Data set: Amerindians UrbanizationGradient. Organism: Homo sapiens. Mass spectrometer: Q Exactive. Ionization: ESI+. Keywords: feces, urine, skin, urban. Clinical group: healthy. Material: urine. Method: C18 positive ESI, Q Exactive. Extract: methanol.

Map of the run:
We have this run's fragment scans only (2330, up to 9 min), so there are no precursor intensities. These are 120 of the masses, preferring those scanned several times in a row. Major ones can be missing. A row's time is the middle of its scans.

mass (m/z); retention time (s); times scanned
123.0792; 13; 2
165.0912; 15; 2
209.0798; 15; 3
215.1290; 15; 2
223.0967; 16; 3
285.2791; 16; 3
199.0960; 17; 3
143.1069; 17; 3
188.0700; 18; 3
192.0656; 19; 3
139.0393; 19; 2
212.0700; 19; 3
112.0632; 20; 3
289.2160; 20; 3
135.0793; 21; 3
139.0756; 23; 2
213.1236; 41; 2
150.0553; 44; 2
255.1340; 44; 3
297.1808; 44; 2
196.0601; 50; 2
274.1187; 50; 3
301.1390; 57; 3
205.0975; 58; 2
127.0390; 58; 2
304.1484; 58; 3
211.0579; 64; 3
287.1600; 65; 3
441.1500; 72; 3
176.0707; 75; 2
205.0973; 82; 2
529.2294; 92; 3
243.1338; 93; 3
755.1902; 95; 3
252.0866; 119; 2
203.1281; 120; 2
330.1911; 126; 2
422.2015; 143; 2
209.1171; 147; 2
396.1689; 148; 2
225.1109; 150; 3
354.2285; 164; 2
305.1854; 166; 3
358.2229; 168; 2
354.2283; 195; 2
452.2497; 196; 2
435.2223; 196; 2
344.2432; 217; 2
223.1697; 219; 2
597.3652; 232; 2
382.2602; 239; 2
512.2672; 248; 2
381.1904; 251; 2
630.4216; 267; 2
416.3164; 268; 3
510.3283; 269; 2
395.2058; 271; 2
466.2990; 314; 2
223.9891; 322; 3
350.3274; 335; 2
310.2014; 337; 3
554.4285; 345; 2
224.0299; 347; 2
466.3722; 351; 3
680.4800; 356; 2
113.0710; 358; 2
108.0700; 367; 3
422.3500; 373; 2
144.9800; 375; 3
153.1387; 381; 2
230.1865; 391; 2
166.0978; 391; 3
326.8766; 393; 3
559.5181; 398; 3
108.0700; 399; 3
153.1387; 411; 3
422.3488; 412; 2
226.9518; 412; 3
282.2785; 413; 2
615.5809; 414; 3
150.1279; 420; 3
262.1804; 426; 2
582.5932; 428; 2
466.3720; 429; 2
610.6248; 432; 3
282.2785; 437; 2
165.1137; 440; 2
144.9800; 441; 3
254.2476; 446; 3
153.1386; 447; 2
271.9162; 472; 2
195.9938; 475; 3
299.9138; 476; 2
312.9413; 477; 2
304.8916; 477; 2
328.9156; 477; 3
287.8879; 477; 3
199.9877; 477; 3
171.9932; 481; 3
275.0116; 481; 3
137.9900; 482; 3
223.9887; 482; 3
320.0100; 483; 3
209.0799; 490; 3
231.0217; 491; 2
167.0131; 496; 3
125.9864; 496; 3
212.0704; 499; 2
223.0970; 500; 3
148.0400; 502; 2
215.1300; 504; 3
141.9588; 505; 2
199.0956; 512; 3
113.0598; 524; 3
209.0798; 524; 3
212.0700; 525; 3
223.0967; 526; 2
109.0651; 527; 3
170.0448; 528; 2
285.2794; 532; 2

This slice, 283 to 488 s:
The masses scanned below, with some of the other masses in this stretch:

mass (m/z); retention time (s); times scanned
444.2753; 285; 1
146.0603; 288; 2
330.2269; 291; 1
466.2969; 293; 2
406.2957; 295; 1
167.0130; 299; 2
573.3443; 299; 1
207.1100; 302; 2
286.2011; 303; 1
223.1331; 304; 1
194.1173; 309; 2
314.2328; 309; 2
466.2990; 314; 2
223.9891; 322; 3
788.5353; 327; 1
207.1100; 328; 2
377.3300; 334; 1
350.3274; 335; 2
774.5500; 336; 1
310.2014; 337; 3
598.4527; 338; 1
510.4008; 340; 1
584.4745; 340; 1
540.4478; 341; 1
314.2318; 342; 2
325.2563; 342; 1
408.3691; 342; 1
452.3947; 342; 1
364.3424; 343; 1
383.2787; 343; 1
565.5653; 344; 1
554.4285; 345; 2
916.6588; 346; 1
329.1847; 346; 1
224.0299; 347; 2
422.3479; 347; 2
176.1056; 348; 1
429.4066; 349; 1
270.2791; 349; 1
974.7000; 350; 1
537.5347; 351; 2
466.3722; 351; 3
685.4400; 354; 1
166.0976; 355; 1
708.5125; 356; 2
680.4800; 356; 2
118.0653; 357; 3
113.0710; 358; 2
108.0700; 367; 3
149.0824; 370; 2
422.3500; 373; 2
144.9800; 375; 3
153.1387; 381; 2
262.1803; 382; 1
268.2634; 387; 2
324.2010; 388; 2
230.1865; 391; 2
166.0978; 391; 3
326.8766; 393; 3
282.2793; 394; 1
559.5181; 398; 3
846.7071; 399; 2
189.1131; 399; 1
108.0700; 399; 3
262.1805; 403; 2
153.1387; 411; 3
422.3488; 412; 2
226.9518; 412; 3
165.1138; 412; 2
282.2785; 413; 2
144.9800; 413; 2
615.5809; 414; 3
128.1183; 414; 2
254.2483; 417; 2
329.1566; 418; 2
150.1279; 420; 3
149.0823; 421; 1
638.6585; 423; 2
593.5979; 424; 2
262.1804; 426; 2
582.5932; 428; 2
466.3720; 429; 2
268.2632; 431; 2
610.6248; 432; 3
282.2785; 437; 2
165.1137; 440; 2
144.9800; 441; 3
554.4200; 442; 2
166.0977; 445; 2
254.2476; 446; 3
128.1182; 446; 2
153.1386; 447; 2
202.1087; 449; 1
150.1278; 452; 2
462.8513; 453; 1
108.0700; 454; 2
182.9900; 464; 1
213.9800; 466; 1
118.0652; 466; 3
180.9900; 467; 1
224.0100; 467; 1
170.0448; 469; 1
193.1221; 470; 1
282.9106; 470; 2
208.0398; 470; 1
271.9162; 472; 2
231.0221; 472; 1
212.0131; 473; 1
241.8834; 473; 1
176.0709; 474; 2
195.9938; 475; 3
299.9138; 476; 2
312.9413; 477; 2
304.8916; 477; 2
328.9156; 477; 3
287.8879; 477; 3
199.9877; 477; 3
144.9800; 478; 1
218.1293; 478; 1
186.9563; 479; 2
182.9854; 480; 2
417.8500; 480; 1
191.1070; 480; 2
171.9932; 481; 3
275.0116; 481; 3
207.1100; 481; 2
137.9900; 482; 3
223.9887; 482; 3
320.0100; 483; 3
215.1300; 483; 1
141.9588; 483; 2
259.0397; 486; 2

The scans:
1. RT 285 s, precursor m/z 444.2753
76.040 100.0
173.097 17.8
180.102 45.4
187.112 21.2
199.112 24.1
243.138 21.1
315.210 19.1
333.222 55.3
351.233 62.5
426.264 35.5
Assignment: The ion is C26H38NO5+. Likely class: Steroids and steroid derivatives.
Peaks:
  m/z 426.264 C26H36NO4+ (H2O lost)
  m/z 351.233 C24H31O2+ (C2H7NO3 lost)
  m/z 333.222 C24H29O+
  m/z 315.210 C24H27+
  m/z 243.138 C16H19O2+
  m/z 199.112 C14H15O+
  m/z 187.112 C13H15O+
  m/z 180.102 C10H14NO2+
  m/z 173.097 C12H13O+
  m/z 76.040 C2H6NO2+

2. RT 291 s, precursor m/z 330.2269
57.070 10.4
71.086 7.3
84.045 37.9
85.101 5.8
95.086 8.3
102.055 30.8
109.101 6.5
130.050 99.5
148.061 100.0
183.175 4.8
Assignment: [M+H]+ of glutamate dodecanoic acid (C17H31NO5); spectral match. CCCCCCCCCCCC(=O)NC(CCC(=O)O)C(=O)O The spectrum does not place double bonds or branches.
Peaks:
  m/z 183.175 C12H23O+
  m/z 148.061 C5H10NO4+
  m/z 130.050 C5H8NO3+
  m/z 109.101 C8H13+
  m/z 102.055 C4H8NO2+
  m/z 95.086 C7H11+
  m/z 85.101 C6H13+
  m/z 84.045 C4H6NO+
  m/z 71.086 C5H11+
  m/z 57.070 C4H9+

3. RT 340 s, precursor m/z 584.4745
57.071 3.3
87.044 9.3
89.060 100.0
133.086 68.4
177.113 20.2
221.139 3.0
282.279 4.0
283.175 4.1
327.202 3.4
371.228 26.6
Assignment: [M+NH4]+ of C30H62O9; a weak lead is CCCCCCCCCCCCCCOCCOCCOCCOCCOCCOCCOCCOCCO or something close to it. Likely class: Organooxygen compounds.
Peaks:
  m/z 371.228 C16H35O9+
  m/z 283.175 C12H27O7+
  m/z 282.279 C18H36NO+
  m/z 177.113 C8H17O4+
  m/z 133.086 C6H13O3+
  m/z 89.060 C4H9O2+
  m/z 87.044 C4H7O2+

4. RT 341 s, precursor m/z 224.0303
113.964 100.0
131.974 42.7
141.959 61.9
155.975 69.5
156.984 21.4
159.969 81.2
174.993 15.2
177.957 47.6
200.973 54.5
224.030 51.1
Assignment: Reads as inorganic or metal-containing ion.

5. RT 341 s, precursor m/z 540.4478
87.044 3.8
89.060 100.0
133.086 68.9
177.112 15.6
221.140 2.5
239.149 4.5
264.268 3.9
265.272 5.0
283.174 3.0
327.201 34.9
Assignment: [M+NH4]+ of C28H58O8; a weak lead is CCCCCCCCCCCCCCOCCOCCOCCOCCOCCOCCOCCO or something close to it. Likely class: Organooxygen compounds.
Peaks:
  m/z 327.201 C14H31O8+
  m/z 239.149 C10H23O6+

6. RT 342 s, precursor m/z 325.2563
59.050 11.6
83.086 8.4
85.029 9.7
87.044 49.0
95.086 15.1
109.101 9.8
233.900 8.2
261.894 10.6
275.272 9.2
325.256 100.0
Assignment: Low-mass fragments fit 109.101 C8H13+, 95.086 C7H11+, 87.044 C4H7O2+, 85.029 C4H5O2+, 83.086 C6H11+, 59.050 C3H7O+. Formula: undetermined. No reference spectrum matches.

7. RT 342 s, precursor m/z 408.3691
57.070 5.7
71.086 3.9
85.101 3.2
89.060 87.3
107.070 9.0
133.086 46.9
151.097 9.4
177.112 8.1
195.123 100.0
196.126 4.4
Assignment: [M+NH4]+ of C22H46O5; a weak lead is 2-[2-[2-(2-tetradecoxyethoxy)ethoxy]ethoxy]ethanol, CCCCCCCCCCCCCCOCCOCCOCCOCCO or something close to it. Likely class: Organooxygen compounds.
Peaks:
  m/z 195.123 C8H19O5+
  m/z 151.097 C6H15O4+
  m/z 107.070 C4H11O3+
  m/z 57.070 C4H9+

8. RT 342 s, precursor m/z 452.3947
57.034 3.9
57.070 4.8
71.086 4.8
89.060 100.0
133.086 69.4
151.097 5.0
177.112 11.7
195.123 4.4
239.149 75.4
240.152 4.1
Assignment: Likely CCCCCCCCCCCCCCOCCOCCOCCOCCOCCO or a close isomer (C24H50O6, [M+NH4]+). Likely class: Organooxygen compounds.
Peaks:
  m/z 239.149 C10H23O6+
  m/z 195.123 C8H19O5+
  m/z 151.097 C6H15O4+
  m/z 71.086 C5H11+
  m/z 57.070 C4H9+

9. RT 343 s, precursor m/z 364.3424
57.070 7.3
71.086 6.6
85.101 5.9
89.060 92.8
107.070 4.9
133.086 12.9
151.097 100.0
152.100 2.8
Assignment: [M+NH4]+ of C20H42O4; a weak lead is 2-[2-(2-tetradecoxyethoxy)ethoxy]ethanol, CCCCCCCCCCCCCCOCCOCCOCCO or something close to it. Likely class: Organooxygen compounds.
Peaks:
  m/z 151.097 C6H15O4+
  m/z 107.070 C4H11O3+
  m/z 85.101 C6H13+
  m/z 71.086 C5H11+
  m/z 57.070 C4H9+

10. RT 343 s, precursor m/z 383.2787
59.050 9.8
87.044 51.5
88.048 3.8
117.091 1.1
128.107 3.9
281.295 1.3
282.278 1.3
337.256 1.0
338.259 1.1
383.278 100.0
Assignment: Low-mass fragments fit 128.107 C7H14NO+, 87.044 C4H7O2+, 59.050 C3H7O+. Candidate ion formulas, none certain: C22H39O5+ 0.48. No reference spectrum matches.

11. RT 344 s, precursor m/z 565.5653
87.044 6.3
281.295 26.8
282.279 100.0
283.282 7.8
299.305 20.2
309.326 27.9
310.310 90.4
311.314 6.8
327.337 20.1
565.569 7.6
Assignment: Likely N-[2-(hexadecanoylamino)ethyl]octadecanamide, CCCCCCCCCCCCCCCCCC(=O)NCCNC(=O)CCCCCCCCCCCCCCC or a close isomer (C36H72N2O2, [M+H]+). Likely class: Fatty Acyls.
Peaks:
  m/z 565.569 C36H73N2O2+ precursor
  m/z 327.337 C20H43N2O+
  m/z 310.310 C20H40NO+
  m/z 309.326 C20H41N2+
  m/z 299.305 C18H39N2O+
  m/z 282.279 C18H36NO+
  m/z 281.295 C18H37N2+
  m/z 87.044 C4H7O2+

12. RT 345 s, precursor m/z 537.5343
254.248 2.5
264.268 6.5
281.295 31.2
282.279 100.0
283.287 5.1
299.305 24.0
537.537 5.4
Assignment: [M+H]+ of C34H68N2O2; a weak lead is N-[2-(hexadecanoylamino)ethyl]hexadecanamide, CCCCCCCCCCCCCCCC(=O)NCCNC(=O)CCCCCCCCCCCCCCC or something close to it. Likely class: Fatty Acyls.
Peaks:
  m/z 537.537 C34H69N2O2+ precursor
  m/z 299.305 C18H39N2O+
  m/z 282.279 C18H36NO+
  m/z 281.295 C18H37N2+
  m/z 264.268 C18H34N+

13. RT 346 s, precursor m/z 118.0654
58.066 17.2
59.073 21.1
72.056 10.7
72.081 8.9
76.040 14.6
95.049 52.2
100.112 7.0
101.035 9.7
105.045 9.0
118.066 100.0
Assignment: The ion is C8H8N+.

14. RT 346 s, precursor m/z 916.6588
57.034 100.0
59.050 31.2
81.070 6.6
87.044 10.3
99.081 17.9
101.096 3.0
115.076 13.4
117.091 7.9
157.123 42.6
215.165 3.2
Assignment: [M+NH4]+ of C46H90O16; a weak lead is CCCCCCCCC=CCCCCCCCC(=O)OCCOCCOCCOCCOCCOCCOCCOCCOCCOCCOCCOCCOCCOCCO or something close to it. This scan alone may not settle the call.
Peaks:
  m/z 157.123 C9H17O2+
  m/z 117.091 C6H13O2+
  m/z 115.076 C6H11O2+
  m/z 99.081 C6H11O+
  m/z 87.044 C4H7O2+
  m/z 81.070 C6H9+
  m/z 59.050 C3H7O+
  m/z 57.034 C3H5O+

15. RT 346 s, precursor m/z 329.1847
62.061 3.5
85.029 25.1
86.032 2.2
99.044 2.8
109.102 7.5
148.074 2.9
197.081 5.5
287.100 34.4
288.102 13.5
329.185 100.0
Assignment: Ion formula probably C17H26N2NaO3+. Another ion of the same compound would help confirm this.

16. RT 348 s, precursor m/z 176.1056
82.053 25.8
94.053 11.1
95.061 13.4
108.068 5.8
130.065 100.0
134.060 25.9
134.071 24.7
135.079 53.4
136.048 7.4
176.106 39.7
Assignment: Ion formula probably C9H15NNaO+. Another ion of the same compound would help confirm this. Much of the strong signal is not assigned to this ion.

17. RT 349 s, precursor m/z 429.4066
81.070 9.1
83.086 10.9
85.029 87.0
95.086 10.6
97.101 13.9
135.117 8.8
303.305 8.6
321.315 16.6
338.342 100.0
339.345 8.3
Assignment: Ion formula probably C25H53N2O3+. This scan alone may not settle the call.
Peaks:
  m/z 338.342 C22H44NO+ (C3H9NO2 lost)
  m/z 321.315 C22H41O+
  m/z 303.305 C22H39+
  m/z 135.117 C10H15+
  m/z 97.101 C7H13+
  m/z 95.086 C7H11+
  m/z 85.029 C4H5O2+
  m/z 83.086 C6H11+
  m/z 81.070 C6H9+

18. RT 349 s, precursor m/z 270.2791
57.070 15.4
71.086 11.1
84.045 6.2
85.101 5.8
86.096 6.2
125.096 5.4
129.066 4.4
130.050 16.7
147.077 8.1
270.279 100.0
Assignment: Ion C17H36NO+, likely [M+H]+ of C17H35NO; structure open.
Peaks:
  m/z 270.279 C17H36NO+ precursor
  m/z 125.096 C8H13O+
  m/z 86.096 C5H12N+
  m/z 85.101 C6H13+
  m/z 71.086 C5H11+
  m/z 57.070 C4H9+

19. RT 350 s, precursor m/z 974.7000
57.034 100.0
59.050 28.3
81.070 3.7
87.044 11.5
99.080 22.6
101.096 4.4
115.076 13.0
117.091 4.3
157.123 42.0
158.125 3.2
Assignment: Low-mass fragments fit 157.123 C9H17O2+, 115.076 C6H11O2+, 99.080 C6H11O+, 87.044 C4H7O2+, 59.050 C3H7O+, 57.034 C3H5O+. Formula: undetermined. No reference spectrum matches.

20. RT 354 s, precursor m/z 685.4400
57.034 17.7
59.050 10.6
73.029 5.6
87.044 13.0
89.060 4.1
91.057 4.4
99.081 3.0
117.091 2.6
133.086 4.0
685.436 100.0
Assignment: Low-mass fragments fit 133.086 C6H13O3+, 117.091 C6H13O2+, 99.081 C6H11O+, 89.060 C4H9O2+, 87.044 C4H7O2+, 73.029 C3H5O2+, 59.050 C3H7O+, 57.034 C3H5O+. Commonly read as 133.086 (polyethylene glycol unit), 89.060 (polyethylene glycol unit), though other structures fit. Formula: undetermined. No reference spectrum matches.

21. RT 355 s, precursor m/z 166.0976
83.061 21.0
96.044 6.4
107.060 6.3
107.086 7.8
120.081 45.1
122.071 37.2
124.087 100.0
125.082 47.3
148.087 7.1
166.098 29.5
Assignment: Ion C8H12N3O+, likely [M+H]+ of C8H11N3O; structure open.
Peaks:
  m/z 166.098 C8H12N3O+ precursor
  m/z 148.087 C8H10N3+ (H2O lost)
  m/z 124.087 C6H10N3+ (C2H2O lost)
  m/z 122.071 C6H8N3+ (C2H4O lost)
  m/z 107.060 C6H7N2+ (C2H5NO lost)
  m/z 96.044 C5H6NO+ (C3H6N2 lost)
  m/z 83.061 C4H7N2+ (C4H5NO lost)
Structure candidates for C8H11N3O [M+H]+, most likely first:
  N-(2,5-dimethylpyrimidin-4-yl)acetamide, CC(=O)Nc1nc(C)ncc1C (in silico): 9%
  CC(=O)Nc1cnc(C)nc1C (in silico): 4%
  CC(=O)Nc1nc(C)cnc1C (in silico): 4%
  not listed: 83%

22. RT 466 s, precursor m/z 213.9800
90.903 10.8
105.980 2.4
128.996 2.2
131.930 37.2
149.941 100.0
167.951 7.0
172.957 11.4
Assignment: Reads as inorganic or metal-containing ion.

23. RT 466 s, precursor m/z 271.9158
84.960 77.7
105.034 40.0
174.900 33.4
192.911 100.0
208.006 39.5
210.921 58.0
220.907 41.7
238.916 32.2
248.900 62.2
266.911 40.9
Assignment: Reads as inorganic or metal-containing ion.

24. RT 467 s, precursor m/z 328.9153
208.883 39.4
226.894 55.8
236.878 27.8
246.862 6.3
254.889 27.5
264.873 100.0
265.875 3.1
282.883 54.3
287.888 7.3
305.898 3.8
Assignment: Reads as inorganic or metal-containing ion.

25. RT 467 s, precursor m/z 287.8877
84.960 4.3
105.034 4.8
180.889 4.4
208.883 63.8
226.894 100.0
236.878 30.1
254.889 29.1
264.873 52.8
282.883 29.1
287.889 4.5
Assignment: Reads as inorganic or metal-containing ion.

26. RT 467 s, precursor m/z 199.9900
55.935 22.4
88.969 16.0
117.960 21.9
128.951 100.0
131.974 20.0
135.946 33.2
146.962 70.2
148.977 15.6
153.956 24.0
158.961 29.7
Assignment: Reads as inorganic or metal-containing ion.

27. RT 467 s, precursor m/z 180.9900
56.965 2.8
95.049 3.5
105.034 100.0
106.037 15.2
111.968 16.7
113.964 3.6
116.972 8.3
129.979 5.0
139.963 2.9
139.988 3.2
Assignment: Reads as inorganic or metal-containing ion. This scan alone may not settle the call.

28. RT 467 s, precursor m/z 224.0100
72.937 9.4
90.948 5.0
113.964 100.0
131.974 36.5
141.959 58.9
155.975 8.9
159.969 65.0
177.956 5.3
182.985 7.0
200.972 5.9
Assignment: Reads as inorganic or metal-containing ion.

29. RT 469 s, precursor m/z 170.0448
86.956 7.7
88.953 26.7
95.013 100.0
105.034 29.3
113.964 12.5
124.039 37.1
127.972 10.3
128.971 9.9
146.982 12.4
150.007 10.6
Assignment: [M+H]+ of C7H7NO4; a weak lead is N-(2-furoyl)glycine, O=C(O)CNC(=O)c1ccco1 or something close to it.
Peaks:
  m/z 124.039 C6H6NO2+ (CH2O2 lost)
  m/z 95.013 C5H3O2+ (C2H5NO2 lost)
Structure candidates for C7H7NO4 [M+H]+, most likely first:
  N-(2-furoyl)glycine, O=C(O)CNC(=O)c1ccco1: 26%
  not listed: 74%

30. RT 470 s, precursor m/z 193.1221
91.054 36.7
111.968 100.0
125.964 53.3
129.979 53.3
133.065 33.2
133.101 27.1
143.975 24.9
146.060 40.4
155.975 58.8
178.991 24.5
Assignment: Ion C12H17O2+, likely [M+H]+ of C12H16O2; structure open. Much of the strong signal is not assigned to this ion.

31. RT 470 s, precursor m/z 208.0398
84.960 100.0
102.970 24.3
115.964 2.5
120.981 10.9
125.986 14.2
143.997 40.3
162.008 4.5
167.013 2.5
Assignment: Reads as calcium adduct ion (CaC7H10N3O2+).

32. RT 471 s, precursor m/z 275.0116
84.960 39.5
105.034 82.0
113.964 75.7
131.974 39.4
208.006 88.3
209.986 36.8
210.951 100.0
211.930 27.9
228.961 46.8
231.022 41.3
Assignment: Reads as metal adduct ion.

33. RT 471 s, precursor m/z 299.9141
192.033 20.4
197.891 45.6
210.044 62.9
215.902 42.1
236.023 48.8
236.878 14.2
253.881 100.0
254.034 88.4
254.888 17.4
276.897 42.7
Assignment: Reads as inorganic or metal-containing ion. This scan alone may not settle the call.

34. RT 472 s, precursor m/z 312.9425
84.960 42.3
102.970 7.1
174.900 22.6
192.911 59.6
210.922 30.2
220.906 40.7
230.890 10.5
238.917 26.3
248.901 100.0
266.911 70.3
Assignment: Reads as inorganic or metal-containing ion.

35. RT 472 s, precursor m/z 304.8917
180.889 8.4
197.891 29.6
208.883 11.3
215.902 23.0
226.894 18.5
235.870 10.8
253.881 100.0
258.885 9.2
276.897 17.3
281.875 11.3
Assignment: Reads as inorganic or metal-containing ion.

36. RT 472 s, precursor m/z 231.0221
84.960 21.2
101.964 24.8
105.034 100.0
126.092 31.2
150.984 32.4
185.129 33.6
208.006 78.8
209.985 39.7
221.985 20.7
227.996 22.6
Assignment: Reads as inorganic or metal-containing ion. This scan alone may not settle the call.

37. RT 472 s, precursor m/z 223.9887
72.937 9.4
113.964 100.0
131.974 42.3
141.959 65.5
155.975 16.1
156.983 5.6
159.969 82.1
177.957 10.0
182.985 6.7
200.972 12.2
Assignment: Reads as inorganic or metal-containing ion.

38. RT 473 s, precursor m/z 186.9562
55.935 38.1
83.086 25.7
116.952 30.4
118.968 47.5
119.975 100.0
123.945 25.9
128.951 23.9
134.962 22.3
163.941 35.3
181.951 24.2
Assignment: Reads as inorganic or metal-containing ion.

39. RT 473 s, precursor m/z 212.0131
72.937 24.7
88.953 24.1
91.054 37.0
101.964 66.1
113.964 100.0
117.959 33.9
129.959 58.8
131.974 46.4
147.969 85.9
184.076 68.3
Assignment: Reads as inorganic or metal-containing ion.

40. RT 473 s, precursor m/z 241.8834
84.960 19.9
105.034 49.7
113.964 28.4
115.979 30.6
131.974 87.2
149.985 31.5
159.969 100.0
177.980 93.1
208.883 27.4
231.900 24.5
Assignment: Reads as inorganic or metal-containing ion.

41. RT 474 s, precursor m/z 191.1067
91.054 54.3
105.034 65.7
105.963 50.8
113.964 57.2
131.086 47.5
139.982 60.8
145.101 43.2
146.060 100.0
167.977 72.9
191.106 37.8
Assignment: Ion formula probably C12H15O2+. May be an in-source fragment. Much of the strong signal is not assigned to this ion.

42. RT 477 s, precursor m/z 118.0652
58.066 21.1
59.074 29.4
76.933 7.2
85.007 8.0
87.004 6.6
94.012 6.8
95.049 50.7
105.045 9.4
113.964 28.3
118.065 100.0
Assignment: Ion formula probably C8H8N+.

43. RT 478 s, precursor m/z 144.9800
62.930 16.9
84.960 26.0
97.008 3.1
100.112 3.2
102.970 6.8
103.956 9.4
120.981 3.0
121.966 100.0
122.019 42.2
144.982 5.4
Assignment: Reads as inorganic or metal-containing ion.

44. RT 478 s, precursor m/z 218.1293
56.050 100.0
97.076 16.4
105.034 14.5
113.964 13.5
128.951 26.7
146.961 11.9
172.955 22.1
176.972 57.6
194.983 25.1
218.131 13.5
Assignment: Likely Noramidopyrine, CNc1c(C)n(C)n(-c2ccccc2)c1=O (C12H15N3O, [M+H]+). Much of the strong signal is not assigned to this ion.

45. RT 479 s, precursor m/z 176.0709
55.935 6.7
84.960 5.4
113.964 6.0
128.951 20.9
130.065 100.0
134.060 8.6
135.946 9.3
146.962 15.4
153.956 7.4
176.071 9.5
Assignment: Likely Indole-3-acetic acid, O=C(O)Cc1c[nH]c2ccccc12 (C10H9NO2, [M+H]+). Likely class: Indoles and derivatives.
Peaks:
  m/z 176.071 C10H10NO2+ precursor
  m/z 134.060 C8H8NO+ (C2H2O lost)
  m/z 130.065 C9H8N+ indolylmethyl (quinolinium)
Structure candidates for C10H9NO2 [M+H]+, most likely first:
  Indole-3-acetic acid, O=C(O)Cc1c[nH]c2ccccc12: 89%
  not listed: 11%

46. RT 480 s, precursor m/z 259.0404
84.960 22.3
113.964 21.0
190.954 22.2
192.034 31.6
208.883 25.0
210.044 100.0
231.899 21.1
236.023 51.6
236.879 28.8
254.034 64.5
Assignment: Formula: undetermined. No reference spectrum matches.

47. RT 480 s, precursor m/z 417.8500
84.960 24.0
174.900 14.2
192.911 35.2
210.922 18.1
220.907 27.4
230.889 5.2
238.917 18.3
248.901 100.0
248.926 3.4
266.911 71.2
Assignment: Reads as inorganic or metal-containing ion.

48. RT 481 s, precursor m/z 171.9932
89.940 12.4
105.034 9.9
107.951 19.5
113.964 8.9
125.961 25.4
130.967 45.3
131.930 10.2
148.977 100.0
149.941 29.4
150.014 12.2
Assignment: Reads as inorganic or metal-containing ion.

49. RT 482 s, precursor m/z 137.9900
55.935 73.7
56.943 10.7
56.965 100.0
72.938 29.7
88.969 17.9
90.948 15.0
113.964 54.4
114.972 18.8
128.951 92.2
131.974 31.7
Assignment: Reads as inorganic or metal-containing ion.

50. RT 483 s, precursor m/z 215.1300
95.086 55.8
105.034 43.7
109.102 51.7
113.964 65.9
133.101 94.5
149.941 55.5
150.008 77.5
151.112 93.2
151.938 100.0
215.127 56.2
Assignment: Low-mass fragments fit 151.112 C10H15O+, 109.102 C8H13+, 95.086 C7H11+. Formula: undetermined. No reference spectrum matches.

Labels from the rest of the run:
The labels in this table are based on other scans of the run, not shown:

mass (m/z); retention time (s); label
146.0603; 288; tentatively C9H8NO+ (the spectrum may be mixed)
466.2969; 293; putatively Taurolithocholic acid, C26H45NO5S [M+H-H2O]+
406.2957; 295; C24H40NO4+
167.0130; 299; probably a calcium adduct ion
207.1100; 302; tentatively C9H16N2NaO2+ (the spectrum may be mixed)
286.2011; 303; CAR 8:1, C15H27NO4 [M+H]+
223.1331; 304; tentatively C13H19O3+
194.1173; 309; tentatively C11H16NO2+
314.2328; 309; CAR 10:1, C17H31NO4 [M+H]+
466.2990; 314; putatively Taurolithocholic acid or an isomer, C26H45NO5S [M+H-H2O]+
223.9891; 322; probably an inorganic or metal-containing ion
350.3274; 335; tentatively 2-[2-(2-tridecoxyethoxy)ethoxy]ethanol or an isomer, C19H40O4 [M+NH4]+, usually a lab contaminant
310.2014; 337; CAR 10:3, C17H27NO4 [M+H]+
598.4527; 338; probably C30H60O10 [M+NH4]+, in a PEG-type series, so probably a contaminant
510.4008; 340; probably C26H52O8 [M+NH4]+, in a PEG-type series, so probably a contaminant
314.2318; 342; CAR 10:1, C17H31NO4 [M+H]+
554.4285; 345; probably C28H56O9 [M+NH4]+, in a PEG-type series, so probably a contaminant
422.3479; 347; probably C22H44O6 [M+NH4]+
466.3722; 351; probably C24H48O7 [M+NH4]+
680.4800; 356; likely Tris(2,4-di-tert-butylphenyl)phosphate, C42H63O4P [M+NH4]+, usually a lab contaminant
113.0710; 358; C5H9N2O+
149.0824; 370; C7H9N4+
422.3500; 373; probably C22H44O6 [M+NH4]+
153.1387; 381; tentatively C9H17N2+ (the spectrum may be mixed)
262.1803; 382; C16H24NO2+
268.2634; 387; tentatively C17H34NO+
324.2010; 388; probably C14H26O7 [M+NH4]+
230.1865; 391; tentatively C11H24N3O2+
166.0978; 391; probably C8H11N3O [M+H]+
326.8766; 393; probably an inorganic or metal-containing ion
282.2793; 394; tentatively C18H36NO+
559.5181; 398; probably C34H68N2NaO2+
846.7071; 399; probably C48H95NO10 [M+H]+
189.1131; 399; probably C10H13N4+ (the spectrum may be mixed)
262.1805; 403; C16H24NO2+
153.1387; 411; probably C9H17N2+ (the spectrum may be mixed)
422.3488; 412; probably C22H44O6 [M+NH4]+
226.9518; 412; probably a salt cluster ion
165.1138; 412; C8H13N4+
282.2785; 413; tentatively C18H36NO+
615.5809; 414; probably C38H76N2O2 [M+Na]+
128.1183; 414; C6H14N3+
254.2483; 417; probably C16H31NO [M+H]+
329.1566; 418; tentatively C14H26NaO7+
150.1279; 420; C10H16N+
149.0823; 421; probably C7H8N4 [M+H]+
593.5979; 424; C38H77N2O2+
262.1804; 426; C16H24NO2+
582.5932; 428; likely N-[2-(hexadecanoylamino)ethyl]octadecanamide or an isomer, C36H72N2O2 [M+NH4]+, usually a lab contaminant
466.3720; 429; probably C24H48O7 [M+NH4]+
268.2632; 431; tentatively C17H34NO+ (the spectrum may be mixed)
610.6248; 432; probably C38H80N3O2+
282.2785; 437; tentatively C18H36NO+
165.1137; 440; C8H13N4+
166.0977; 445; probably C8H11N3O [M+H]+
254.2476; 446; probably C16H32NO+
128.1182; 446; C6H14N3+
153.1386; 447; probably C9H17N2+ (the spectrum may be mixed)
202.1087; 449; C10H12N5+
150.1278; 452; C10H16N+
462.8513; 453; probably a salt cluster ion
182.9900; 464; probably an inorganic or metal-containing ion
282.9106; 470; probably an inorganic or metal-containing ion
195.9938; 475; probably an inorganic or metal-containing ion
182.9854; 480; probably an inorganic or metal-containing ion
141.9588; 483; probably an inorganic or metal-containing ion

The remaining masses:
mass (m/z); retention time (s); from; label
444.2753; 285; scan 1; C26H38NO5+
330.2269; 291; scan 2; putatively glutamate dodecanoic acid or an isomer, C17H31NO5 [M+H]+
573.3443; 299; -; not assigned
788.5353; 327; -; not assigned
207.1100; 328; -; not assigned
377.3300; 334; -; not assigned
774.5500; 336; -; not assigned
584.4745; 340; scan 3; tentatively CCCCCCCCCCCCCCOCCOCCOCCOCCOCCOCCOCCOCCO or an isomer, C30H62O9 [M+NH4]+, usually a lab contaminant
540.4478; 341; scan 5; tentatively CCCCCCCCCCCCCCOCCOCCOCCOCCOCCOCCOCCO or an isomer, C28H58O8 [M+NH4]+, usually a lab contaminant
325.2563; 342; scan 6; not assigned
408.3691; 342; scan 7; tentatively 2-[2-[2-(2-tetradecoxyethoxy)ethoxy]ethoxy]ethanol or an isomer, C22H46O5 [M+NH4]+, usually a lab contaminant
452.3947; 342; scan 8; likely CCCCCCCCCCCCCCOCCOCCOCCOCCOCCO or an isomer, C24H50O6 [M+NH4]+, usually a lab contaminant
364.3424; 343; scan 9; tentatively 2-[2-(2-tetradecoxyethoxy)ethoxy]ethanol or an isomer, C20H42O4 [M+NH4]+, usually a lab contaminant
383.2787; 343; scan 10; not assigned
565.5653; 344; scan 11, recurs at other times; likely N-[2-(hexadecanoylamino)ethyl]octadecanamide or an isomer, C36H72N2O2 [M+H]+, usually a lab contaminant (perhaps background, or a peak's tail)
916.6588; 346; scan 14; tentatively CCCCCCCCC=CCCCCCCCC(=O)OCCOCCOCCOCCOCCOCCOCCOCCOCCOCCOCCOCCOCCOCCO or an isomer, C46H90O16 [M+NH4]+, usually a lab contaminant
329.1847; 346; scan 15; tentatively C17H26N2NaO3+
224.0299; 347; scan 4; probably an inorganic or metal-containing ion
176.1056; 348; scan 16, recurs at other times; tentatively C9H15NNaO+ (the spectrum may be mixed) (perhaps background, or a peak's tail)
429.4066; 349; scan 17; tentatively C25H53N2O3+
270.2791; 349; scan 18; probably C17H35NO [M+H]+
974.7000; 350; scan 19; not assigned
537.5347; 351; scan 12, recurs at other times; tentatively N-[2-(hexadecanoylamino)ethyl]hexadecanamide or an isomer, C34H68N2O2 [M+H]+, usually a lab contaminant (perhaps background, or a peak's tail)
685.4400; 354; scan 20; not assigned
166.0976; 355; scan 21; probably C8H11N3O [M+H]+
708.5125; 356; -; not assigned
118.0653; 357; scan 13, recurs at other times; probably C8H8N+ (perhaps background, or a peak's tail)
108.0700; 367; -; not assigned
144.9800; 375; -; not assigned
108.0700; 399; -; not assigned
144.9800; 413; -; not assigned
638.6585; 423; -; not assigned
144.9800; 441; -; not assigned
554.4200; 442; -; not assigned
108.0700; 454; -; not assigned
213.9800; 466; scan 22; probably an inorganic or metal-containing ion
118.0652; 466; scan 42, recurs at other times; tentatively C8H8N+ (perhaps background, or a peak's tail)
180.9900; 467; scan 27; probably an inorganic or metal-containing ion
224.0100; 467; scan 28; probably an inorganic or metal-containing ion
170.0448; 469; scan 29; tentatively N-(2-furoyl)glycine or an isomer, C7H7NO4 [M+H]+
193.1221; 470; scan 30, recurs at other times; probably C12H16O2 [M+H]+ (the spectrum may be mixed) (perhaps background, or a peak's tail)
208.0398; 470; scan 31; probably a calcium adduct ion
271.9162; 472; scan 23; probably an inorganic or metal-containing ion
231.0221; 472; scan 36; probably an inorganic or metal-containing ion
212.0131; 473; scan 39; probably an inorganic or metal-containing ion
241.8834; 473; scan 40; probably an inorganic or metal-containing ion
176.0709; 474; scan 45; likely Indole-3-acetic acid, C10H9NO2 [M+H]+
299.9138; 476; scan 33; probably an inorganic or metal-containing ion
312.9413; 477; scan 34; probably an inorganic or metal-containing ion
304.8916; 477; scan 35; probably an inorganic or metal-containing ion
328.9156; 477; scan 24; probably an inorganic or metal-containing ion
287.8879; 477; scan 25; probably an inorganic or metal-containing ion
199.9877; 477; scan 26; probably an inorganic or metal-containing ion
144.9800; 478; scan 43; probably an inorganic or metal-containing ion
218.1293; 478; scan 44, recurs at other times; likely Noramidopyrine, C12H15N3O [M+H]+ (the spectrum may be mixed) (perhaps background, or a peak's tail)
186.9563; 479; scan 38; probably an inorganic or metal-containing ion
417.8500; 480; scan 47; probably an inorganic or metal-containing ion
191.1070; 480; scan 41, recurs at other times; tentatively C12H15O2+ (the spectrum may be mixed) (perhaps background, or a peak's tail)
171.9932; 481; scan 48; probably an inorganic or metal-containing ion
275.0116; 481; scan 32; probably a metal adduct ion
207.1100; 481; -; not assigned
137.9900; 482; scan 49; probably an inorganic or metal-containing ion
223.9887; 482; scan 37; probably an inorganic or metal-containing ion
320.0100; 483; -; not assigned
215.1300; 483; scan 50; not assigned
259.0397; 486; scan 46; not assigned